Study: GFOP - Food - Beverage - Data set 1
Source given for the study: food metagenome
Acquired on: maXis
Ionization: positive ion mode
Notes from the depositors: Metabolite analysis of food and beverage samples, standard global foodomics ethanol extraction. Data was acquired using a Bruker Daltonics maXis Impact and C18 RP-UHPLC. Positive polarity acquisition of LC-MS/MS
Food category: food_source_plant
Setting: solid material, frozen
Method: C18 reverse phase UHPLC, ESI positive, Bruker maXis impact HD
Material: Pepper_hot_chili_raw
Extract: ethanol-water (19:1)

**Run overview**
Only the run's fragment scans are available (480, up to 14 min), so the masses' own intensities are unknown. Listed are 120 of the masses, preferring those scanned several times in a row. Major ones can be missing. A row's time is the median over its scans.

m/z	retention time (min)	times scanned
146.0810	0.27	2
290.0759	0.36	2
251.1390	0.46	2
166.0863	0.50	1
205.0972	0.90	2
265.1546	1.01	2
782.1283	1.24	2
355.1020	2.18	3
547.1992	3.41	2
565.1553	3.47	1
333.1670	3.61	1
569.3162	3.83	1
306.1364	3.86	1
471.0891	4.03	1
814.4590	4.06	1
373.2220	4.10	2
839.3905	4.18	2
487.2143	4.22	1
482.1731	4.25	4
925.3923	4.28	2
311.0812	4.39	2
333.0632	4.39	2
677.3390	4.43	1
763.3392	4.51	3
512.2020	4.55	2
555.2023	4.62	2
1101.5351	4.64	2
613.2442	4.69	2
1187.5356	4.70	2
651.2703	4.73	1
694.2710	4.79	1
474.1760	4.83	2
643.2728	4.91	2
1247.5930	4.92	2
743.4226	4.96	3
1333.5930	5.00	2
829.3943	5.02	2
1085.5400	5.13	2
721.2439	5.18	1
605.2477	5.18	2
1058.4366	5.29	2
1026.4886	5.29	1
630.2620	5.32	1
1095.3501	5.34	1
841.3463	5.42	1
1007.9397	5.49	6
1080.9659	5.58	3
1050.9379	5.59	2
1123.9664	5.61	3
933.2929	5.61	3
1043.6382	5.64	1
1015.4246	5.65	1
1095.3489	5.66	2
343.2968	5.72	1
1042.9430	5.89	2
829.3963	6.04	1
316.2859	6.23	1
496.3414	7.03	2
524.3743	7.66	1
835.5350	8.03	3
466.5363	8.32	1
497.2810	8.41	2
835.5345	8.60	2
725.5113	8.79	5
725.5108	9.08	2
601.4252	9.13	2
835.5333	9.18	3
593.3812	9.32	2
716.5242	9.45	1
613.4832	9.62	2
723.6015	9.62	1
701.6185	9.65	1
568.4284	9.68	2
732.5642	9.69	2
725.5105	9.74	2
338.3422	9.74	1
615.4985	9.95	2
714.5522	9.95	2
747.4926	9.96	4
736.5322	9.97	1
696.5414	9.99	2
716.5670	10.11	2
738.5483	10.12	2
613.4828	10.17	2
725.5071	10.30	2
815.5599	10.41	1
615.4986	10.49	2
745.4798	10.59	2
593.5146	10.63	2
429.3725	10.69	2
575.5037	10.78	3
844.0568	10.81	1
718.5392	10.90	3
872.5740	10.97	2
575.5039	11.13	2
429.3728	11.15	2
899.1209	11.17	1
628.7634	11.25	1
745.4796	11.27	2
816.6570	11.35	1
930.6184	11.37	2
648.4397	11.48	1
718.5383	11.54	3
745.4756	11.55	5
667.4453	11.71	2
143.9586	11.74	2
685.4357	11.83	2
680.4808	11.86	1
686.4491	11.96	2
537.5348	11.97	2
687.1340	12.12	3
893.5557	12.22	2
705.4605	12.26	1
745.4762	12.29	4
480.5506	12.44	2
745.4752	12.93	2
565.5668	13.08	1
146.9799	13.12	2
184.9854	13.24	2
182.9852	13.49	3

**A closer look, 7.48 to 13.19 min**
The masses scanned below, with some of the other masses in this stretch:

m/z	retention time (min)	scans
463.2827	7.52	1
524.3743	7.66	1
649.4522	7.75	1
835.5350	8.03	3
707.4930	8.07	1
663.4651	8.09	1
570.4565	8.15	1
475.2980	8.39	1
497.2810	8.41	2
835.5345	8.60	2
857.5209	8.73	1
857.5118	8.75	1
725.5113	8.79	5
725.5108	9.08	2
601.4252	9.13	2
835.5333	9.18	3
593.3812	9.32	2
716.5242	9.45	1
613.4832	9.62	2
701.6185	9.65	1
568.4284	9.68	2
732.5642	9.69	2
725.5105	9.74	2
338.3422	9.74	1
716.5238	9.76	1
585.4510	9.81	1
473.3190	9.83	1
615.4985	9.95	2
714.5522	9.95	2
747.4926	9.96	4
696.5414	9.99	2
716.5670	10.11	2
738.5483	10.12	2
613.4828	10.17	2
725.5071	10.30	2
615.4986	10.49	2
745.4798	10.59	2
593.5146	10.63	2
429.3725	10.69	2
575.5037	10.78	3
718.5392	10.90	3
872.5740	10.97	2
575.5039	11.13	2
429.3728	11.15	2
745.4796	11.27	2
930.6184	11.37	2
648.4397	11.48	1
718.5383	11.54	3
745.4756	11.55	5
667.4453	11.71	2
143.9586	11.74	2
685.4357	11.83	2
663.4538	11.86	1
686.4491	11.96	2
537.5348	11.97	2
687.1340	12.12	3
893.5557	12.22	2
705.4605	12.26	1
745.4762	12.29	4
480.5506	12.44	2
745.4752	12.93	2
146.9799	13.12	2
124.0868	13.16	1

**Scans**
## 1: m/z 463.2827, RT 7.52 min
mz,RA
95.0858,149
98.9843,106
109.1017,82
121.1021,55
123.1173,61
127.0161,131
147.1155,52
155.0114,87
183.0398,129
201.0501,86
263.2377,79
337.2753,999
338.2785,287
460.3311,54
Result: Tentatively CCCCCC=CCC=CCCCCCCCC(=O)OCC(O)COP(=O)(O)OCC or a related isomer (C23H43O7P, [M+H]+). (p = 0.53). Likely class: Glycerophospholipids.
Possible structures for C23H43O7P [M+H]+ (probability):
  41% CCCCCC=CCC=CCCCCCCCC(=O)OCC(O)COP(=O)(O)OCC
  5% CCCCCC=CCC=CCCCCCCCC(=O)OC(CO)COP(=O)(O)OCC (in silico)
  54% something else
Peaks:
  95.0858 = C7H11+
  98.9843 = H4O4P+
  109.1017 = C8H13+
  121.1021 = C9H13+
  123.1173 = C9H15+
  127.0161 = C2H8O4P+
  155.0114 = C3H8O5P+
  263.2377 = C18H31O+
  337.2753 = C21H37O3+

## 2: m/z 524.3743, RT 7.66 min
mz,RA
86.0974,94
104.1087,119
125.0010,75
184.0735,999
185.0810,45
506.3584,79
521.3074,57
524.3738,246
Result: Formula candidates: C33H50NO4+ 0.15.

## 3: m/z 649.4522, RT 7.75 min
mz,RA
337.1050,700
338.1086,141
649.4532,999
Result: Ion formula probably C32H66NaO11+. Another ion of the same compound would help confirm this.

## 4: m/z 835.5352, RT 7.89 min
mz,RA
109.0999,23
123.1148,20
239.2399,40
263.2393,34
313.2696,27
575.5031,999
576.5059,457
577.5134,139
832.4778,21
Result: A weak lead: PI 34:2, C43H79O13P, [M+H]+. (p = 0.64).
Peaks:
  575.5031 = C37H67O4+

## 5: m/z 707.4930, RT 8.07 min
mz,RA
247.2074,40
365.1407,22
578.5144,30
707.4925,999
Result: Ion formula probably C35H72NaO12+. Another ion of the same compound would help confirm this.

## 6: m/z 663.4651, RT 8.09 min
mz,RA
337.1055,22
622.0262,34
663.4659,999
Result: Ion formula probably C33H68NaO11+. Another ion of the same compound would help confirm this.

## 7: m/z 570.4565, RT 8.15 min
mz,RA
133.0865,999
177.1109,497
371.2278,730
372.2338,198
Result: Ion formula probably C29H64NO9+. (p = 0.72).
Peaks:
  133.0865 = C6H13O3+
  371.2278 = C16H35O9+

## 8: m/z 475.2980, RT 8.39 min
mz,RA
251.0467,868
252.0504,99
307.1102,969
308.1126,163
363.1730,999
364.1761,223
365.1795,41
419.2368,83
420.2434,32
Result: Likely formula C28H43O4P ([M+H]+, ion C28H44O4P+). (p = 0.90). Likely class: Organic phosphoric acids and derivatives.
Peaks:
  251.0467 = C12H12O4P+
  307.1102 = C16H20O4P+
  363.1730 = C20H28O4P+
  419.2368 = C24H36O4P+ loss of C4H8

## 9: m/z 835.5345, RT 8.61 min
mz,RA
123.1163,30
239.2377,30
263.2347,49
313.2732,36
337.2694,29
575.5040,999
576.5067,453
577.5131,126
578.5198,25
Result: A weak lead: PI 34:2, C43H79O13P, [M+H]+. (p = 0.64).
Peaks:
  575.5040 = C37H67O4+

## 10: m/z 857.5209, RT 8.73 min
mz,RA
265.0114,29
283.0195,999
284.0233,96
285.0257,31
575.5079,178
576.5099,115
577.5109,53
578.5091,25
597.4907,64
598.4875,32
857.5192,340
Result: Likely formula C43H79O13P ([M+Na]+, ion C43H79NaO13P+). (p = 0.99). Likely class: Glycerophospholipids.
Peaks:
  283.0195 = C6H13NaO9P+
  597.4907 = C39H65O4+
  857.5192 = precursor

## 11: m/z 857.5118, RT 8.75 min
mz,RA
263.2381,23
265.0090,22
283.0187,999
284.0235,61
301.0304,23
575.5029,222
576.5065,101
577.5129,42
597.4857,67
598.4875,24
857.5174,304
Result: Likely formula C43H79O13P ([M+Na]+, ion C43H79NaO13P+). (p = 0.99). Likely class: Glycerophospholipids.
Peaks:
  283.0187 = C6H13NaO9P+
  857.5174 = precursor

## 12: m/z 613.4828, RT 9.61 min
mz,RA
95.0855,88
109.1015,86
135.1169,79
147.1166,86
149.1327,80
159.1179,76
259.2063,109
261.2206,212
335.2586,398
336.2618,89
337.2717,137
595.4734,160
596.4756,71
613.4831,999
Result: Likely formula C39H64O5 ([M+H]+, ion C39H65O5+). (p = 0.94). Likely class: Glycerolipids.
Peaks:
  95.0855 = C7H11+
  109.1015 = C8H13+
  135.1169 = C10H15+
  147.1166 = C11H15+
  149.1327 = C11H17+
  159.1179 = C12H15+
  259.2063 = C18H27O+
  261.2206 = C18H29O+
  335.2586 = C21H35O3+
  595.4734 = C39H63O4+ loss of H2O
  613.4831 = precursor

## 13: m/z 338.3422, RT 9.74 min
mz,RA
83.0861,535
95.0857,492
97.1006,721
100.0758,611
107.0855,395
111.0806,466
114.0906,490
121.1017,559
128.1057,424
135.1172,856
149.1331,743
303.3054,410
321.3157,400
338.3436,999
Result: Lipid FA 22:1 amide (C22H43NO, [M+H]+), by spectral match. Class: fatty acid amide.
Peaks:
  83.0861 = C6H11+
  95.0857 = C7H11+
  97.1006 = C7H13+
  100.0758 = C5H10NO+
  107.0855 = C8H11+
  111.0806 = C7H11O+
  114.0906 = C6H12NO+
  121.1017 = C9H13+
  135.1172 = C10H15+
  149.1331 = C11H17+
  303.3054 = C22H39+ loss of H2O + NH3
  321.3157 = C22H41O+ loss of NH3
  338.3436 = precursor

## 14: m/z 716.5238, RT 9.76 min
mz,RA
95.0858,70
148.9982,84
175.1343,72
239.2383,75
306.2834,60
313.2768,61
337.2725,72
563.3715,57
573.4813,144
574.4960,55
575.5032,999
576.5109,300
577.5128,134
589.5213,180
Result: Level 3: PE 34:2 | C39H74NO8P | [M+H]+.
Peaks:
  95.0858 = C7H11+
  239.2383 = C16H31O+
  563.3715 = C29H56O8P+
  574.4960 = C33H69NO4P+
  575.5032 = C37H67O4+
  576.5109 = C33H71NO4P+
  589.5213 = C38H69O4+

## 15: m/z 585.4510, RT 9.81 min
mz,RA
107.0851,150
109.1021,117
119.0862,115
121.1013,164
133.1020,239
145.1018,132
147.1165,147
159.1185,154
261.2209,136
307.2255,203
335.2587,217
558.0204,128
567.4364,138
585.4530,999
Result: Ion formula probably C37H61O5+.
Peaks:
  107.0851 = C8H11+
  109.1021 = C8H13+
  119.0862 = C9H11+
  121.1013 = C9H13+
  133.1020 = C10H13+
  145.1018 = C11H13+
  147.1165 = C11H15+
  261.2209 = C18H29O+
  335.2587 = C21H35O3+
  585.4530 = precursor

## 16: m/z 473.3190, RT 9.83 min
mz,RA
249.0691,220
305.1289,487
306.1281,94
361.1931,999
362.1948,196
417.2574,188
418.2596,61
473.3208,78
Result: Likely formula C29H45O3P ([M+H]+, ion C29H46O3P+). (p = 0.94). Likely class: Benzene and substituted derivatives.
Possible structures for C29H45O3P [M+H]+ (probability):
  25% CC(C)(C)c1ccc(OP(C)(=O)Oc2ccc(C(C)(C)C)cc2C(C)(C)C)c(C(C)(C)C)c1
  14% bis(2,4-ditert-butylphenyl) methyl phosphite, COP(Oc1ccc(C(C)(C)C)cc1C(C)(C)C)Oc1ccc(C(C)(C)C)cc1C(C)(C)C
  11% Cc1cc(C(C)(C)C)c(OP(O)Oc2ccc(C(C)(C)C)cc2C(C)(C)C)c(C(C)(C)C)c1
  50% something else
Peaks:
  361.1931 = C21H30O3P+
  417.2574 = C25H38O3P+ loss of C4H8
  473.3208 = precursor

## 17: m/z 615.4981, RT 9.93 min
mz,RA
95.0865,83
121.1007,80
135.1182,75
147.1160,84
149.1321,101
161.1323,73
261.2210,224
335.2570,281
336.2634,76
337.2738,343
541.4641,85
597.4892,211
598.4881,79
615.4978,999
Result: Ion formula probably C39H67O5+.
Peaks:
  95.0865 = C7H11+
  121.1007 = C9H13+
  147.1160 = C11H15+
  149.1321 = C11H17+
  161.1323 = C12H17+
  261.2210 = C18H29O+
  335.2570 = C21H35O3+
  337.2738 = C21H37O3+
  541.4641 = C36H61O3+ loss of C3H6O2
  597.4892 = C39H65O4+ loss of H2O
  615.4978 = precursor

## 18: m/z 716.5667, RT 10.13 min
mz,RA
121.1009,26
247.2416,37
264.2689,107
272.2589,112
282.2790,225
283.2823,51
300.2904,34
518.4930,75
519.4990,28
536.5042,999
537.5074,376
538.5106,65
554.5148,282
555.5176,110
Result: Likely formula C40H77NO9 ([M+H]+, ion C40H78NO9+). (p = 0.99). Likely class: Sphingolipids.
Peaks:
  264.2689 = C18H34N+
  272.2589 = C16H34NO2+
  282.2790 = C18H36NO+
  518.4930 = C34H64NO2+
  536.5042 = C34H66NO3+
  554.5148 = C34H68NO4+

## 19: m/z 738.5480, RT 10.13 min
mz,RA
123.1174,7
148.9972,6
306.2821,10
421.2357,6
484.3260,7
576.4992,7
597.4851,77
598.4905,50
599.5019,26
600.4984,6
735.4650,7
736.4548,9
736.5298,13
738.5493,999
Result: Comes out with scan 18, and together they fit one molecule, C40H77NO9, as [M+H]+ there and [M+Na]+ here. Probably HexCer 34:1;O3, C40H77NO9, as [M+Na]+. Another ion of the same compound would help confirm this. (p = 0.74).
Peaks:
  123.1174 = C9H15+
  738.5493 = precursor

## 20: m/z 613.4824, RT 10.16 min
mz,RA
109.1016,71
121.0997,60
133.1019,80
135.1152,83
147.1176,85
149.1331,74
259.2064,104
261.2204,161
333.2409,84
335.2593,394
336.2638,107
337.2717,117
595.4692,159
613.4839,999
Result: Likely formula C39H64O5 ([M+H]+, ion C39H65O5+). (p = 0.93). Likely class: Glycerolipids.
Peaks:
  109.1016 = C8H13+
  133.1019 = C10H13+
  147.1176 = C11H15+
  149.1331 = C11H17+
  259.2064 = C18H27O+
  335.2593 = C21H35O3+
  613.4839 = precursor

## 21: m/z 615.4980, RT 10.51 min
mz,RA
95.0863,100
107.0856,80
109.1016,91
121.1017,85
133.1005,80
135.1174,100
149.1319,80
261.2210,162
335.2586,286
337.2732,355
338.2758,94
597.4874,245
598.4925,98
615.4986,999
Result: Ion formula probably C39H67O5+.
Peaks:
  95.0863 = C7H11+
  107.0856 = C8H11+
  109.1016 = C8H13+
  121.1017 = C9H13+
  133.1005 = C10H13+
  135.1174 = C10H15+
  149.1319 = C11H17+
  261.2210 = C18H29O+
  335.2586 = C21H35O3+
  337.2732 = C21H37O3+
  597.4874 = C39H65O4+ loss of H2O
  615.4986 = precursor

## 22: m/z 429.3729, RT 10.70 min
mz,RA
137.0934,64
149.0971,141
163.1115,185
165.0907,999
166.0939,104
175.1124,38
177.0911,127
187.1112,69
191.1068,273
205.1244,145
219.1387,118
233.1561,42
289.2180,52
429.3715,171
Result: The ion is C29H49O2+. (p = 0.98). Likely class: Prenol lipids.
Possible structures for C29H48O2 [M+H]+ (probability):
  26% Cc1c(C)c2c(c(C)c1O)CCC(C)(C=CCC(C)CCCC(C)CCCC(C)C)O2
  74% something else
Peaks:
  149.0971 = C10H13O+
  163.1115 = C11H15O+
  165.0907 = C10H13O2+
  177.0911 = C11H13O2+
  187.1112 = C13H15O+
  191.1068 = C12H15O2+
  219.1387 = C14H19O2+
  429.3715 = precursor

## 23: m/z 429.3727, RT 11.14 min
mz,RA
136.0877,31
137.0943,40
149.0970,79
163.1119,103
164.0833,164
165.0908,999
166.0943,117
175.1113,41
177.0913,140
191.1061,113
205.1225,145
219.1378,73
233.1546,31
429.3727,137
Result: The ion is C29H49O2+. (p = 0.96). Likely class: Prenol lipids.
Peaks:
  149.0970 = C10H13O+
  163.1119 = C11H15O+
  164.0833 = C10H12O2+•
  165.0908 = C10H13O2+
  175.1113 = C12H15O+
  177.0913 = C11H13O2+
  191.1061 = C12H15O2+
  205.1225 = C13H17O2+
  219.1378 = C14H19O2+
  429.3727 = precursor

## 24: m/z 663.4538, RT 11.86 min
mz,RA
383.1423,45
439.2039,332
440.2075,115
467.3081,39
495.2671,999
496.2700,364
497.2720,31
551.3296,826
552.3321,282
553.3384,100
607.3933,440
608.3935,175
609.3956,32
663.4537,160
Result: C42H63O4P, seen as [M+H]+. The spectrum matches Tris(2,4-di-tert-butylphenyl)phosphate, CC(C)(C)c1ccc(OP(=O)(Oc2ccc(C(C)(C)C)cc2C(C)(C)C)Oc2ccc(C(C)(C)C)cc2C(C)(C)C)c(C(C)(C)C)c1 (MSI level 2).
Peaks:
  383.1423 = C22H24O4P+
  439.2039 = C26H32O4P+
  495.2671 = C30H40O4P+
  551.3296 = C34H48O4P+
  607.3933 = C38H56O4P+ loss of C4H8
  663.4537 = precursor

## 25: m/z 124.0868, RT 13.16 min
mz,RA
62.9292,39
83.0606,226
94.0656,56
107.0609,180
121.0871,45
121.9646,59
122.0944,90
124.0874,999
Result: The ion is C6H10N3+. (p = 1.00). Likely class: Diazines.
Peaks:
  83.0606 = C4H7N2+ loss of C2H3N
  107.0609 = C6H7N2+ loss of NH3
  124.0874 = precursor

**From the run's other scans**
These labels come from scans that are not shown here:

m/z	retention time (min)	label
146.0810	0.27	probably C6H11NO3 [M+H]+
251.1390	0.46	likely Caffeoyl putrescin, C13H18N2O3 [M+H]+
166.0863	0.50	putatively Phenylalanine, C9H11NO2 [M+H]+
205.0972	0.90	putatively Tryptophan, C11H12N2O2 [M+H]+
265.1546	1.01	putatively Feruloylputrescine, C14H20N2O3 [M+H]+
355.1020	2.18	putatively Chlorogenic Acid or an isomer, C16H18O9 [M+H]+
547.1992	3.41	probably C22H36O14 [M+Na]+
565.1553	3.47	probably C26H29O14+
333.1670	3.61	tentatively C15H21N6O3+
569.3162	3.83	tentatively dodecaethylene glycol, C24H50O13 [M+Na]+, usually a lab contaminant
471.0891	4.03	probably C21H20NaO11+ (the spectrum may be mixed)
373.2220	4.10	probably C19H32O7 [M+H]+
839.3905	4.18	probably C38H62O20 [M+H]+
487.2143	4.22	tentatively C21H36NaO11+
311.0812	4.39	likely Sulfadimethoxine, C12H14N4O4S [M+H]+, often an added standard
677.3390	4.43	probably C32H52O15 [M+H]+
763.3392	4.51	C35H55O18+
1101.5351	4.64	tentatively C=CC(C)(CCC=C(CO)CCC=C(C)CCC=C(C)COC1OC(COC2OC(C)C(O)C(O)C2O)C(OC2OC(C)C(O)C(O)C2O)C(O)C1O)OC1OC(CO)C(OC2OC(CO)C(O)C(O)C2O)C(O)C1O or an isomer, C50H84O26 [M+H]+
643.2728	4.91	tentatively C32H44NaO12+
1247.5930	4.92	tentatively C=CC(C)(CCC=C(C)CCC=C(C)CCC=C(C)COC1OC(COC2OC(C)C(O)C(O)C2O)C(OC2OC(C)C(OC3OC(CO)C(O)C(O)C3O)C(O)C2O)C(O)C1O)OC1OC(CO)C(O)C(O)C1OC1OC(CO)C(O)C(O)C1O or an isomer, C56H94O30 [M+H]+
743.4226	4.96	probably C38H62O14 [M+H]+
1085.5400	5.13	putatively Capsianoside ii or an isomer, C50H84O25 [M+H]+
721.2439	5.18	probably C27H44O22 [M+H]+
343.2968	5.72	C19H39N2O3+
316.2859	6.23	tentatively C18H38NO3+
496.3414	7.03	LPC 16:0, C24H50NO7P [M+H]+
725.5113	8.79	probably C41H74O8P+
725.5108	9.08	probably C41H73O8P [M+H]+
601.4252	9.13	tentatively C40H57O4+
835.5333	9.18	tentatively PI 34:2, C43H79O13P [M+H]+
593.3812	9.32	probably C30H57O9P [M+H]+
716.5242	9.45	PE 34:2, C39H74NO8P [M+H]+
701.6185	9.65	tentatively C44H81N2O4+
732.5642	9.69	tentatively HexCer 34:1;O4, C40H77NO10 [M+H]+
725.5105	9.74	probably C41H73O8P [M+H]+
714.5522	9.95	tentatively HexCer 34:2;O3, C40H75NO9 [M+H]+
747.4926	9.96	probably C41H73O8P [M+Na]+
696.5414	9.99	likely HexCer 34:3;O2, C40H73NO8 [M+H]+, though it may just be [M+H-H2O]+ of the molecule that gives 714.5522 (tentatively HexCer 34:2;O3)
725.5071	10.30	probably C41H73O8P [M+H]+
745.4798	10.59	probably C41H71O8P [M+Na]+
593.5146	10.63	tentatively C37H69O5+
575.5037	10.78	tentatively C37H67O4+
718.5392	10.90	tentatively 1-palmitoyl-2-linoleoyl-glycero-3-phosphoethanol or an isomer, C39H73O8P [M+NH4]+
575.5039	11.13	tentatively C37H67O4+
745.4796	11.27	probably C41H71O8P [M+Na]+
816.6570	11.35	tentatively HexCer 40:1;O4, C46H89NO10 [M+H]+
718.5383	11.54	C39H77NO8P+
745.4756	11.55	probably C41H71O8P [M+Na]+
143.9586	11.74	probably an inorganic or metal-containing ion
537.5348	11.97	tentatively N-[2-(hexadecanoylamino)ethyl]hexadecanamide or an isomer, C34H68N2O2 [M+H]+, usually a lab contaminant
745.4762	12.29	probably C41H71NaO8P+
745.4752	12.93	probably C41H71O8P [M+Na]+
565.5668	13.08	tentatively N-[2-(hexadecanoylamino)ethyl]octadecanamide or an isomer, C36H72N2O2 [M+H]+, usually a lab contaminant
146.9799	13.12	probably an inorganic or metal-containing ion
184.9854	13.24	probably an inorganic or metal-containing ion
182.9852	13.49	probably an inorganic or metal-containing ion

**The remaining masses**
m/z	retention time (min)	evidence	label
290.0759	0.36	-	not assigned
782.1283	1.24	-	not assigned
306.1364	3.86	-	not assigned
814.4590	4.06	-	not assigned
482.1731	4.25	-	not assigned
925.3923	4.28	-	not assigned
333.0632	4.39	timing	probably [M+Na]+ of the molecule that gives 311.0812 (likely Sulfadimethoxine), often an added standard
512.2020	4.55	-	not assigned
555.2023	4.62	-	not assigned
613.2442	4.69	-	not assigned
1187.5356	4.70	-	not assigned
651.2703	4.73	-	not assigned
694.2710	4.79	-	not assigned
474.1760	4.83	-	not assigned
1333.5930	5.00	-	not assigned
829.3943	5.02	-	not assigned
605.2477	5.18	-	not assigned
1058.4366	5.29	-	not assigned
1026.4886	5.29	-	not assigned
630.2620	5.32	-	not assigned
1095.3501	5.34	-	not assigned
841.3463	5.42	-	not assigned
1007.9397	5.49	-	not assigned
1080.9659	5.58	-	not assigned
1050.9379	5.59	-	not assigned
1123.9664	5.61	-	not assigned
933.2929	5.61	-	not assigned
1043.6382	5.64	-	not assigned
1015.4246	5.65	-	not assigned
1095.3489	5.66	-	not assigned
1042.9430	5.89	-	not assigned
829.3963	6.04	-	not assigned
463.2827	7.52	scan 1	tentatively CCCCCC=CCC=CCCCCCCCC(=O)OCC(O)COP(=O)(O)OCC or an isomer, C23H43O7P [M+H]+
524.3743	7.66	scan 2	not assigned
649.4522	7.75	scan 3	tentatively C32H66NaO11+
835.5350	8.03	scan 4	tentatively PI 34:2, C43H79O13P [M+H]+
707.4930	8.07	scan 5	tentatively C35H72NaO12+
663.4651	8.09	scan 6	tentatively C33H68NaO11+
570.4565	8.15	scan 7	tentatively C29H64NO9+
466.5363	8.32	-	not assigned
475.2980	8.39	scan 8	probably C28H43O4P [M+H]+
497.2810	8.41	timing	probably [M+Na]+ of the molecule that gives 475.2980 (C28H43O4P)
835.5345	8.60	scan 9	tentatively PI 34:2, C43H79O13P [M+H]+
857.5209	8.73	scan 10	probably C43H79O13P [M+Na]+
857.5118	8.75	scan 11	probably C43H79O13P [M+Na]+
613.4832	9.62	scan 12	probably C39H64O5 [M+H]+
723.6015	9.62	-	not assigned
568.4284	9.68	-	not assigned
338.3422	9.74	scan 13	putatively FA 22:1 amide, C22H43NO [M+H]+, usually a lab contaminant
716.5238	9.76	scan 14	PE 34:2, C39H74NO8P [M+H]+
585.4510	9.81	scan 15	tentatively C37H61O5+
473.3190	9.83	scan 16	probably C29H45O3P [M+H]+
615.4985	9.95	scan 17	tentatively C39H67O5+
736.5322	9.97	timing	probably [M+Na]+ of the molecule that gives 714.5522 (tentatively HexCer 34:2;O3)
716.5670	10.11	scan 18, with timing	probably [M+H]+ of the molecule that gives 738.5483 (likely HexCer 34:1;O3)
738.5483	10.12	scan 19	likely HexCer 34:1;O3, C40H77NO9 [M+Na]+
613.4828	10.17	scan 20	probably C39H64O5 [M+H]+
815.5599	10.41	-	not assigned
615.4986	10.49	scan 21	tentatively C39H67O5+
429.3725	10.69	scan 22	C29H49O2+
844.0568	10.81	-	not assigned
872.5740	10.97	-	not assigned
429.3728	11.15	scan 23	C29H49O2+
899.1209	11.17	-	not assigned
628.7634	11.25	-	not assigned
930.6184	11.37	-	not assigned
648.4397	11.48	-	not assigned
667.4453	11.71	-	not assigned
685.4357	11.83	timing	probably [M+Na]+ of the molecule that gives 663.4538 (putatively Tris(2,4-di-tert-butylphenyl)phosphate), usually a lab contaminant
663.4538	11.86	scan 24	putatively Tris(2,4-di-tert-butylphenyl)phosphate, C42H63O4P [M+H]+, usually a lab contaminant
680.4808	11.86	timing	probably [M+NH4]+ of the molecule that gives 663.4538 (putatively Tris(2,4-di-tert-butylphenyl)phosphate), usually a lab contaminant
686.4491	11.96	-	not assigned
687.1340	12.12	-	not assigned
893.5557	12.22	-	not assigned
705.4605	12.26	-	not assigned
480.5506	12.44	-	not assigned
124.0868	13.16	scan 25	C6H10N3+

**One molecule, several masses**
- At 4.39 min, 2 masses probably come from one molecule, likely Sulfadimethoxine (C12H14N4O4S), often an added standard: 311.0812 [M+H]+ and 333.0632 [M+Na]+.
- At 8.39 min, 2 masses probably come from one molecule, C28H43O4P: 475.2980 [M+H]+ and 497.2810 [M+Na]+.
- At 9.95 min, 2 masses probably come from one molecule, tentatively HexCer 34:2;O3 (C40H75NO9): 714.5522 [M+H]+ and 736.5322 [M+Na]+.
- At 10.12 min, 2 masses probably come from one molecule, likely HexCer 34:1;O3 (C40H77NO9): 738.5483 [M+Na]+ and 716.5670 [M+H]+.
- At 11.86 min, 3 masses probably come from one molecule, putatively Tris(2,4-di-tert-butylphenyl)phosphate (C42H63O4P), usually a lab contaminant: 663.4538 [M+H]+, 685.4357 [M+Na]+ and 680.4808 [M+NH4]+.